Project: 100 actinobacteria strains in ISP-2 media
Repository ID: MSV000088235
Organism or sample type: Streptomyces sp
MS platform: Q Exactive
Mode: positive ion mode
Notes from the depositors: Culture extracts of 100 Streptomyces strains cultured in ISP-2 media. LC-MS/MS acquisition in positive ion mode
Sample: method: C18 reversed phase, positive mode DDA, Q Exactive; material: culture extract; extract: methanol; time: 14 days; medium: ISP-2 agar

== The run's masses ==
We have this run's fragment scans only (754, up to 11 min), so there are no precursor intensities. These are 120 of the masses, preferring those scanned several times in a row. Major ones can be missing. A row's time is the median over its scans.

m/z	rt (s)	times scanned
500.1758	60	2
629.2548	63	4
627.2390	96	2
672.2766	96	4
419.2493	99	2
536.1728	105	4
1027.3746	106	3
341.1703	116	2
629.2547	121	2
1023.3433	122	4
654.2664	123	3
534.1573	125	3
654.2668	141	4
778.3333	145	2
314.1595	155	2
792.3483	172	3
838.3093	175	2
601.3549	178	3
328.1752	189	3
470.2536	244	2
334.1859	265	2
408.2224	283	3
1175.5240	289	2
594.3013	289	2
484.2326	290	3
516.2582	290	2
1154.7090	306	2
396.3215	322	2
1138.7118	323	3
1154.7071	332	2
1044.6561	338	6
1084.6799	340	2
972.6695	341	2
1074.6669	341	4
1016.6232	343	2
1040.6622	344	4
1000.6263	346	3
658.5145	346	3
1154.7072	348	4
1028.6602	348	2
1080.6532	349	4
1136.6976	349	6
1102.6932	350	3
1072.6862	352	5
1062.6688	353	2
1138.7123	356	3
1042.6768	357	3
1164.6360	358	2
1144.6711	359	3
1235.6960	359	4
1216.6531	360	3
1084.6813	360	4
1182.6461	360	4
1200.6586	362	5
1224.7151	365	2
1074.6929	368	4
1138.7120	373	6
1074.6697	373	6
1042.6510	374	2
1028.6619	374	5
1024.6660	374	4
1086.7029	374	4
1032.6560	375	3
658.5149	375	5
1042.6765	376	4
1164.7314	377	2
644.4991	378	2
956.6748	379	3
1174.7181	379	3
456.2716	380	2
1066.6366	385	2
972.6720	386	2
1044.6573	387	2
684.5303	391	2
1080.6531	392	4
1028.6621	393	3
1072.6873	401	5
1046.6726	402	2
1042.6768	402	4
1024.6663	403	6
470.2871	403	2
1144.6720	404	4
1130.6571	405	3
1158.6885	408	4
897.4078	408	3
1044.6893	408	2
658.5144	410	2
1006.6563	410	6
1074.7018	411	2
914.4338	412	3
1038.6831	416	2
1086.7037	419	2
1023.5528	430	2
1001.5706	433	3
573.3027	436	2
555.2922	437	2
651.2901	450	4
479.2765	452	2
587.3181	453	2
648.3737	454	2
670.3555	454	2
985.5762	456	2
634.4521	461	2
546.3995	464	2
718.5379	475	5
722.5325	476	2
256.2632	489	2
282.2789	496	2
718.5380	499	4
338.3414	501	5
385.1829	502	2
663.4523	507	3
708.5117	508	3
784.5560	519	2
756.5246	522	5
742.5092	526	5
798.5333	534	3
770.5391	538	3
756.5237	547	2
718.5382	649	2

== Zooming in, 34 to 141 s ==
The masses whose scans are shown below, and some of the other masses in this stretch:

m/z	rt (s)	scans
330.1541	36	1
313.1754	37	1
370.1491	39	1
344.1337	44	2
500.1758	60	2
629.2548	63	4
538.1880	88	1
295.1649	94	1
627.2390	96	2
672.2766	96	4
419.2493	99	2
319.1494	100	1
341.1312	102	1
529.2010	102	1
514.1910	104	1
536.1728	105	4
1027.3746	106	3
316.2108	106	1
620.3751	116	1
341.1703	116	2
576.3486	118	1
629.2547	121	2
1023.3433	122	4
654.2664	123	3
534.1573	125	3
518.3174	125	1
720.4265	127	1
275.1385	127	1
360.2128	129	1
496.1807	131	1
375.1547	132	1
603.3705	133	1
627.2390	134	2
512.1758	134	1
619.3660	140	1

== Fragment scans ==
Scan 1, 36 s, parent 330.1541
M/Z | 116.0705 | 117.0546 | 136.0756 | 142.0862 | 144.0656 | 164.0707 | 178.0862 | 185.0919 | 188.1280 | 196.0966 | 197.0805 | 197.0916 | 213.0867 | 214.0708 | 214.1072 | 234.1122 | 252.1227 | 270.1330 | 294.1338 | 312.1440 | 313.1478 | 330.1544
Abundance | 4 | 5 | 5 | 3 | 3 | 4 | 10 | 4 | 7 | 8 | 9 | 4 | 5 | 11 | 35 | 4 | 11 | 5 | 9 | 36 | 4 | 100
Likely formula C15H23NO7 ([M+H]+, ion C15H24NO7+).
Peaks: 330.1544 = C15H24NO7+ precursor; 312.1440 = C15H22NO6+; 294.1338 = C15H20NO5+; 270.1330 = C13H20NO5+; 252.1227 = C13H18NO4+; 234.1122 = C13H16NO3+; 214.1072 = C10H16NO4+; 214.0708 = C9H12NO5+; 197.0805 = C10H13O4+; 196.0966 = C10H14NO3+; 188.1280 = C9H18NO3+; 178.0862 = C10H12NO2+; 164.0707 = C9H10NO2+; 144.0656 = C6H10NO3+; 142.0862 = C7H12NO2+; 136.0756 = C8H10NO+; 117.0546 = C5H9O3+; 116.0705 = C5H10NO2+

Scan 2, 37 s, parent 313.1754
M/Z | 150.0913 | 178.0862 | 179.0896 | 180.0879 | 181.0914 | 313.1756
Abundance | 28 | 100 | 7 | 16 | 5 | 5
Best ion formula, uncertain: C15H25N2O5+.
Peaks: 313.1756 = C15H25N2O5+ precursor; 178.0862 = C10H12NO2+; 150.0913 = C9H12NO+

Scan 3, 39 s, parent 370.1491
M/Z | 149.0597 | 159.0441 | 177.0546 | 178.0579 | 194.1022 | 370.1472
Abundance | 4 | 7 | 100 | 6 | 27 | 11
The ion is C17H24NO8+.
Peaks: 370.1472 = C17H24NO8+ precursor; 194.1022 = C7H16NO5+; 177.0546 = C10H9O3+; 159.0441 = C10H7O2+; 149.0597 = C9H9O2+

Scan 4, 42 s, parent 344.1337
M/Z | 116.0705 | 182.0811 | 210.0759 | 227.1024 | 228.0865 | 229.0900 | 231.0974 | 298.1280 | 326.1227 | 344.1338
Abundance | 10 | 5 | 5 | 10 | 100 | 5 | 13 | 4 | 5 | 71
Likely formula C15H21NO8 ([M+H]+, ion C15H22NO8+).
Peaks: 344.1338 = C15H22NO8+ precursor; 326.1227 = C15H20NO7+; 298.1280 = C14H20NO6+; 228.0865 = C10H14NO5+; 210.0759 = C10H12NO4+; 182.0811 = C9H12NO3+; 116.0705 = C5H10NO2+

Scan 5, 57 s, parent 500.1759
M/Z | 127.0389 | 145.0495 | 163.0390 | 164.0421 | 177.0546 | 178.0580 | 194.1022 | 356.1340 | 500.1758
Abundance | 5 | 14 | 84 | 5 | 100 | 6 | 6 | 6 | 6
Best ion formula, uncertain: C22H30NO12+.
Peaks: 500.1758 = C22H30NO12+ precursor; 356.1340 = C16H22NO8+; 194.1022 = C7H16NO5+; 177.0546 = C10H9O3+; 163.0390 = C9H7O3+; 145.0495 = C6H9O4+; 127.0389 = C6H7O3+

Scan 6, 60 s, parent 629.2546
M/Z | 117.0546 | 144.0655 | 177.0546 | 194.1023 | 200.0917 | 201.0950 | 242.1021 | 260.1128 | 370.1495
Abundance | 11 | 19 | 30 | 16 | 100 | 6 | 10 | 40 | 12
Best ion formula, uncertain: C28H41N2O14+.
Peaks: 370.1495 = C17H24NO8+; 260.1128 = C11H18NO6+; 242.1021 = C11H16NO5+; 200.0917 = C9H14NO4+; 194.1023 = C7H16NO5+; 177.0546 = C10H9O3+; 144.0655 = C6H10NO3+; 117.0546 = C5H9O3+

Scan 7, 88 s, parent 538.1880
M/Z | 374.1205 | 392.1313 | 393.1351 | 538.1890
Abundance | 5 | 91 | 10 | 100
Likely formula C23H33NO12 ([M+Na]+, ion C23H33NNaO12+).
Peaks: 538.1890 = C23H33NNaO12+ precursor; 392.1313 = C17H23NNaO8+; 374.1205 = C17H21NNaO7+

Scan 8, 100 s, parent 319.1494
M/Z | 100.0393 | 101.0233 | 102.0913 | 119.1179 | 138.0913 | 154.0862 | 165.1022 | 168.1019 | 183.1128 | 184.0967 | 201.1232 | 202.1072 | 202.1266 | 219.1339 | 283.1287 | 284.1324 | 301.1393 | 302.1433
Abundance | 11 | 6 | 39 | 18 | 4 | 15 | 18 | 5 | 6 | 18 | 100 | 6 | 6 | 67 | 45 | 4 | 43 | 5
Likely formula C13H22N2O7 ([M+H]+, ion C13H23N2O7+).
Peaks: 301.1393 = C13H21N2O6+; 283.1287 = C13H19N2O5+; 219.1339 = C9H19N2O4+; 202.1072 = C9H16NO4+; 201.1232 = C9H17N2O3+; 184.0967 = C9H14NO3+; 183.1128 = C9H15N2O2+; 168.1019 = C9H14NO2+; 165.1022 = C9H13N2O+; 154.0862 = C8H12NO2+; 138.0913 = C8H12NO+; 119.1179 = C5H15N2O+; 102.0913 = C5H12NO+; 101.0233 = C4H5O3+; 100.0393 = C4H6NO2+
Structure candidates for C13H22N2O7 [M+H]+, most likely first: 0.16 O=C(O)CCC(=O)NCCCCCN(O)C(=O)CCC(=O)O (in silico); 0.84 none of these

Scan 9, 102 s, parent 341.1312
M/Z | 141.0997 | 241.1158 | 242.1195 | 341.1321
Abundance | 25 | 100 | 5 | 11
Appears at about the same time as scan 8, and together they fit one molecule, C13H22N2O7, as [M+H]+ there and [M+Na]+ here. So this ion is probably C13H22N2NaO7+.
Peaks: 341.1321 = C13H22N2NaO7+ precursor; 241.1158 = C9H18N2NaO4+; 141.0997 = C5H14N2NaO+

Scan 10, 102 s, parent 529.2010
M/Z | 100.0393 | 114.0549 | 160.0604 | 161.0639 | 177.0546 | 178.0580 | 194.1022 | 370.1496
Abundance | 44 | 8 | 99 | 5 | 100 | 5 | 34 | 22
Low-mass fragments fit 114.0549 C5H8NO2+, 100.0393 C4H6NO2+. Formula candidates: C27H33N2O7S+ 0.10. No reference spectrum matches.

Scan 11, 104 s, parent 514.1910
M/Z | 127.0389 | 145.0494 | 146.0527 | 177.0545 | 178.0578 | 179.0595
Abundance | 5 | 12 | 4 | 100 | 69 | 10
The ion is C23H32NO12+. Class: Organooxygen compounds.
Peaks: 177.0545 = C10H9O3+; 145.0494 = C6H9O4+; 127.0389 = C6H7O3+

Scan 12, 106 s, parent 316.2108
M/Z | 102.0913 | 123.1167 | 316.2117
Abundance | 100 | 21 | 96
Likely formula C16H29NO5 ([M+H]+, ion C16H30NO5+). Class: Fatty Acyls.
Peaks: 316.2117 = C16H30NO5+ precursor; 123.1167 = C9H15+; 102.0913 = C5H12NO+
Structure candidates for C16H29NO5 [M+H]+, most likely first: 0.11 COC(=O)CCC(=O)OCCN1C(C)(C)CC(O)CC1(C)C; 0.03 CC1(C)CC(OC(=O)CCCC(=O)O)CC(C)(C)N1CCO (in silico); 0.03 COC(=O)CCC(=O)OC1CC(C)(C)N(CCO)C(C)(C)C1 (in silico); 0.83 none of these

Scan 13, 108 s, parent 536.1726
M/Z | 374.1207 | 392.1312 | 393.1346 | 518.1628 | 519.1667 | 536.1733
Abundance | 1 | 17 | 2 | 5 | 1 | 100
Likely formula C23H31NO12 ([M+Na]+, ion C23H31NNaO12+). Class: Organooxygen compounds.
Peaks: 536.1733 = C23H31NNaO12+ precursor; 518.1628 = C23H29NNaO11+; 392.1312 = C17H23NNaO8+; 374.1207 = C17H21NNaO7+
Structure candidates for C23H31NO12 [M+Na]+, most likely first: 0.43 Methoxyhygromycin A, COC1C(O)C(O)C(NC(=O)C(C)=Cc2ccc(OC3OC(C(C)=O)C(O)C3O)c(O)c2)C(O)C1O; 0.04 CC(=O)C1OC(Oc2ccc(CC(C)C(=O)NC3C(O)C(O)C4OCOC4C3O)cc2O)C(O)C1O (in silico); 0.53 none of these

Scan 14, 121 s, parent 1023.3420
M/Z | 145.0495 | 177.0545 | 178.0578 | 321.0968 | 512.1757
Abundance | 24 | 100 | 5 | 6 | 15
The ion is C46H59N2O24+. Class: Organooxygen compounds.
Peaks: 512.1757 = C23H30NO12+; 321.0968 = C16H17O7+; 177.0545 = C10H9O3+; 145.0495 = C6H9O4+

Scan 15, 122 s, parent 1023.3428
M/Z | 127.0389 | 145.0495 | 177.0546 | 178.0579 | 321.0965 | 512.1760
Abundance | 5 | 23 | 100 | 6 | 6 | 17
The ion is C46H59N2O24+. Class: Organooxygen compounds.
Peaks: 512.1760 = C23H30NO12+; 321.0965 = C16H17O7+; 177.0546 = C10H9O3+; 145.0495 = C6H9O4+; 127.0389 = C6H7O3+

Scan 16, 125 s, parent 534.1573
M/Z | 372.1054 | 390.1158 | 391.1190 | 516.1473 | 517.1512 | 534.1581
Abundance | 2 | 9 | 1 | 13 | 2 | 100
[M+Na]+ of C23H29NO12; a weak lead is Hygromycin A, CC(=O)C1OC(Oc2ccc(C=C(C)C(=O)NC3C(O)C(O)C4OCOC4C3O)cc2O)C(O)C1O or something close to it. Class: Organooxygen compounds.
Peaks: 534.1581 = C23H29NNaO12+ precursor; 516.1473 = C23H27NNaO11+; 390.1158 = C17H21NNaO8+; 372.1054 = C17H19NNaO7+

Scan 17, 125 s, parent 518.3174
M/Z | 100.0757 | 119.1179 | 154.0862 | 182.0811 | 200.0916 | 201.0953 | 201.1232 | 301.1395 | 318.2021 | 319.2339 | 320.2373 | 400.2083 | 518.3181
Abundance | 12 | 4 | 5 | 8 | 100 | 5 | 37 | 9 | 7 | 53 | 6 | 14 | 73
Likely formula C23H43N5O8 ([M+H]+, ion C23H44N5O8+).
Peaks: 518.3181 = C23H44N5O8+ precursor; 400.2083 = C18H30N3O7+; 319.2339 = C14H31N4O4+; 318.2021 = C14H28N3O5+; 301.1395 = C13H21N2O6+; 201.1232 = C9H17N2O3+; 200.0916 = C9H14NO4+; 182.0811 = C9H12NO3+; 154.0862 = C8H12NO2+; 119.1179 = C5H15N2O+; 100.0757 = C5H10NO+
Structure candidates for C23H43N5O8 [M+H]+, most likely first: 0.09 NCCCCCN(O)C(=O)CCC(=O)NCCCCCN(O)C(=O)CCC(=O)NCCCCC(=O)O (in silico); 0.08 CC(C)C(NC(=O)CCC(=O)N(O)CCCCCNC(=O)CCC(=O)N(O)CCCCCN)C(=O)O (in silico); 0.83 none of these

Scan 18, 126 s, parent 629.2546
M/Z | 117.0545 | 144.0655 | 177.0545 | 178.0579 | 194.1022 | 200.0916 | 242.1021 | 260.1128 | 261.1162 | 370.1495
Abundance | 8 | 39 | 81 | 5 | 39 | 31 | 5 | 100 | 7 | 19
Best ion formula, uncertain: C28H41N2O14+.
Peaks: 370.1495 = C17H24NO8+; 260.1128 = C11H18NO6+; 242.1021 = C11H16NO5+; 200.0916 = C9H14NO4+; 194.1022 = C7H16NO5+; 177.0545 = C10H9O3+; 144.0655 = C6H10NO3+; 117.0545 = C5H9O3+

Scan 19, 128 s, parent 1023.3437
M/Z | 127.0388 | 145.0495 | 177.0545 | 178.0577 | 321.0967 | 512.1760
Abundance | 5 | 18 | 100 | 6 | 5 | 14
The ion is C46H59N2O24+. Class: Organooxygen compounds.
Peaks: 512.1760 = C23H30NO12+; 321.0967 = C16H17O7+; 177.0545 = C10H9O3+; 145.0495 = C6H9O4+; 127.0388 = C6H7O3+

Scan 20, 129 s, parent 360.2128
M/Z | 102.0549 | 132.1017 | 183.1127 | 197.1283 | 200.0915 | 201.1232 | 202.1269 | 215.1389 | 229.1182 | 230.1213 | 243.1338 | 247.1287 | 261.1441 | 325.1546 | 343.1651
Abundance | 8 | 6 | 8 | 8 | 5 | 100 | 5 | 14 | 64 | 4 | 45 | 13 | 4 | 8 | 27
Likely formula C16H29N3O6 ([M+H]+, ion C16H30N3O6+).
Peaks: 261.1441 = C11H21N2O5+; 247.1287 = C10H19N2O5+; 243.1338 = C11H19N2O4+; 229.1182 = C10H17N2O4+; 215.1389 = C10H19N2O3+; 201.1232 = C9H17N2O3+; 200.0915 = C9H14NO4+; 197.1283 = C10H17N2O2+; 183.1127 = C9H15N2O2+; 132.1017 = C6H14NO2+; 102.0549 = C4H8NO2+

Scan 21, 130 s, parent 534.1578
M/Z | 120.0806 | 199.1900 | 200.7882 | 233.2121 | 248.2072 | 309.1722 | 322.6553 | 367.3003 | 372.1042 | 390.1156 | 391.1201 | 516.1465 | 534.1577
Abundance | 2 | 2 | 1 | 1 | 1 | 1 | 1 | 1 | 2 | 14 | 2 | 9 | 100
The ion is C23H29NNaO12+. Class: Organooxygen compounds.
Peaks: 534.1577 = C23H29NNaO12+ precursor; 516.1465 = C23H27NNaO11+; 390.1156 = C17H21NNaO8+; 372.1042 = C17H19NNaO7+; 120.0806 = C8H10N+

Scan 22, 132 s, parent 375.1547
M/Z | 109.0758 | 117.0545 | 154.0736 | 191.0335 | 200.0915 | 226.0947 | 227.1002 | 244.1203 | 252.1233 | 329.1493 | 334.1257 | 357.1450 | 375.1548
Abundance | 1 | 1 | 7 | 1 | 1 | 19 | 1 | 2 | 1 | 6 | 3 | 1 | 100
Best ion formula, uncertain: C19H23N2O6+.
Peaks: 375.1548 = C19H23N2O6+ precursor; 357.1450 = C19H21N2O5+; 329.1493 = C18H21N2O4+; 252.1233 = C13H18NO4+; 244.1203 = C14H16N2O2+•; 226.0947 = C10H14N2O4+•; 200.0915 = C9H14NO4+; 191.0335 = C10H7O4+; 154.0736 = C7H10N2O2+•; 117.0545 = C5H9O3+; 109.0758 = C6H9N2+

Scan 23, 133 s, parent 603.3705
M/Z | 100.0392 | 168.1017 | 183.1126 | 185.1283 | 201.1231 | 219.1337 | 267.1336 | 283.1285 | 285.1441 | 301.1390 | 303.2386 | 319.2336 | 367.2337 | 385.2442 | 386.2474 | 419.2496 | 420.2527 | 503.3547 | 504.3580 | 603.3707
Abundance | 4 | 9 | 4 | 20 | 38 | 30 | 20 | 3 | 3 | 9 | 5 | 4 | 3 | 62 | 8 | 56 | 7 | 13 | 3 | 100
Likely formula C27H50N6O9 ([M+H]+, ion C27H51N6O9+).
Peaks: 603.3707 = C27H51N6O9+ precursor; 503.3547 = C23H47N6O6+; 419.2496 = C18H35N4O7+; 319.2336 = C14H31N4O4+; 303.2386 = C14H31N4O3+; 267.1336 = C13H19N2O4+; 219.1337 = C9H19N2O4+; 201.1231 = C9H17N2O3+; 185.1283 = C9H17N2O2+; 183.1126 = C9H15N2O2+; 168.1017 = C9H14NO2+; 100.0392 = C4H6NO2+
Structure candidates for C27H50N6O9 [M+H]+, most likely first: 0.12 NCCCCCNC(=O)CCC(=O)N(O)CCCCCNC(=O)CCC(=O)N(O)CCCCCNC(=O)CCC(=O)O (in silico); 0.88 none of these

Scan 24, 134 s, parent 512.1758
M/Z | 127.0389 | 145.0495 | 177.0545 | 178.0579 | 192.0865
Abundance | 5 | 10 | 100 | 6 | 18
Likely formula C23H29NO12 ([M+H]+, ion C23H30NO12+).
Peaks: 192.0865 = C7H14NO5+; 177.0545 = C10H9O3+; 145.0495 = C6H9O4+; 127.0389 = C6H7O3+
Structure candidates for C23H29NO12 [M+H]+, most likely first: 0.20 Hygromycin A, CC(=O)C1OC(Oc2ccc(C=C(C)C(=O)NC3C(O)C(O)C4OCOC4C3O)cc2O)C(O)C1O; 0.80 none of these

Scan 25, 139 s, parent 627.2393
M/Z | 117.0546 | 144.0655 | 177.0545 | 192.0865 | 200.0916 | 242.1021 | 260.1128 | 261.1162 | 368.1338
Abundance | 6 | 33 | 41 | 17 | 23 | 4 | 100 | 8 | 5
Low-mass fragments fit 144.0655 C6H10NO3+, 117.0546 C5H9O3+. No confident formula. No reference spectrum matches.

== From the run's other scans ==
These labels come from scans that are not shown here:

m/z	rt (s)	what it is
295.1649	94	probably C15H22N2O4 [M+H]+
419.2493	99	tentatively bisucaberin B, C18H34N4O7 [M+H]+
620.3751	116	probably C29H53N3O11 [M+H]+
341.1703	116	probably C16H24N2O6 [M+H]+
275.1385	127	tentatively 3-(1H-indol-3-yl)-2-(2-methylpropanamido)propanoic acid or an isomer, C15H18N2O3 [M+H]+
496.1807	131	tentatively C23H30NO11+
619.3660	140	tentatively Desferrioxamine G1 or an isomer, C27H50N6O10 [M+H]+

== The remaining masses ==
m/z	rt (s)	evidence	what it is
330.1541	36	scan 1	probably C15H23NO7 [M+H]+
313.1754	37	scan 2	tentatively C15H25N2O5+
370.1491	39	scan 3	C17H24NO8+
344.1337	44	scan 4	probably C15H21NO8 [M+H]+
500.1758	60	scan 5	tentatively C22H30NO12+
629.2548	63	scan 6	tentatively C28H41N2O14+
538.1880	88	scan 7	probably C23H33NO12 [M+Na]+
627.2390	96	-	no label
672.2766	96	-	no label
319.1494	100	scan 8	probably C13H22N2O7 [M+H]+
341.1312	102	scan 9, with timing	probably [M+Na]+ of the molecule that gives 319.1494 (C13H22N2O7)
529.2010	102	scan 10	no label
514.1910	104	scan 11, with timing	probably [M+H]+ of the molecule that gives 536.1728 (C23H31NO12)
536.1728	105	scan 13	probably C23H31NO12 [M+Na]+
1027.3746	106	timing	probably [2M+H]+ of the molecule that gives 536.1728 (C23H31NO12)
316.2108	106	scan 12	probably C16H29NO5 [M+H]+
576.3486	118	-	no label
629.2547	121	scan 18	tentatively C28H41N2O14+
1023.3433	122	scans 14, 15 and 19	C46H59N2O24+
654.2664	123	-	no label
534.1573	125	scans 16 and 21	tentatively Hygromycin A or an isomer, C23H29NO12 [M+Na]+
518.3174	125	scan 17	probably C23H43N5O8 [M+H]+
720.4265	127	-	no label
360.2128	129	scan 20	probably C16H29N3O6 [M+H]+
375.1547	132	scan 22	tentatively C19H23N2O6+
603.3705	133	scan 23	probably C27H50N6O9 [M+H]+
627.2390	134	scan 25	no label
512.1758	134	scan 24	probably C23H29NO12 [M+H]+

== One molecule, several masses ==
- At 100 s, 2 masses probably come from one molecule, C13H22N2O7: 319.1494 [M+H]+ and 341.1312 [M+Na]+.
- At 105 s, 3 masses probably come from one molecule, C23H31NO12: 536.1728 [M+Na]+, 514.1910 [M+H]+ and 1027.3746 [2M+H]+.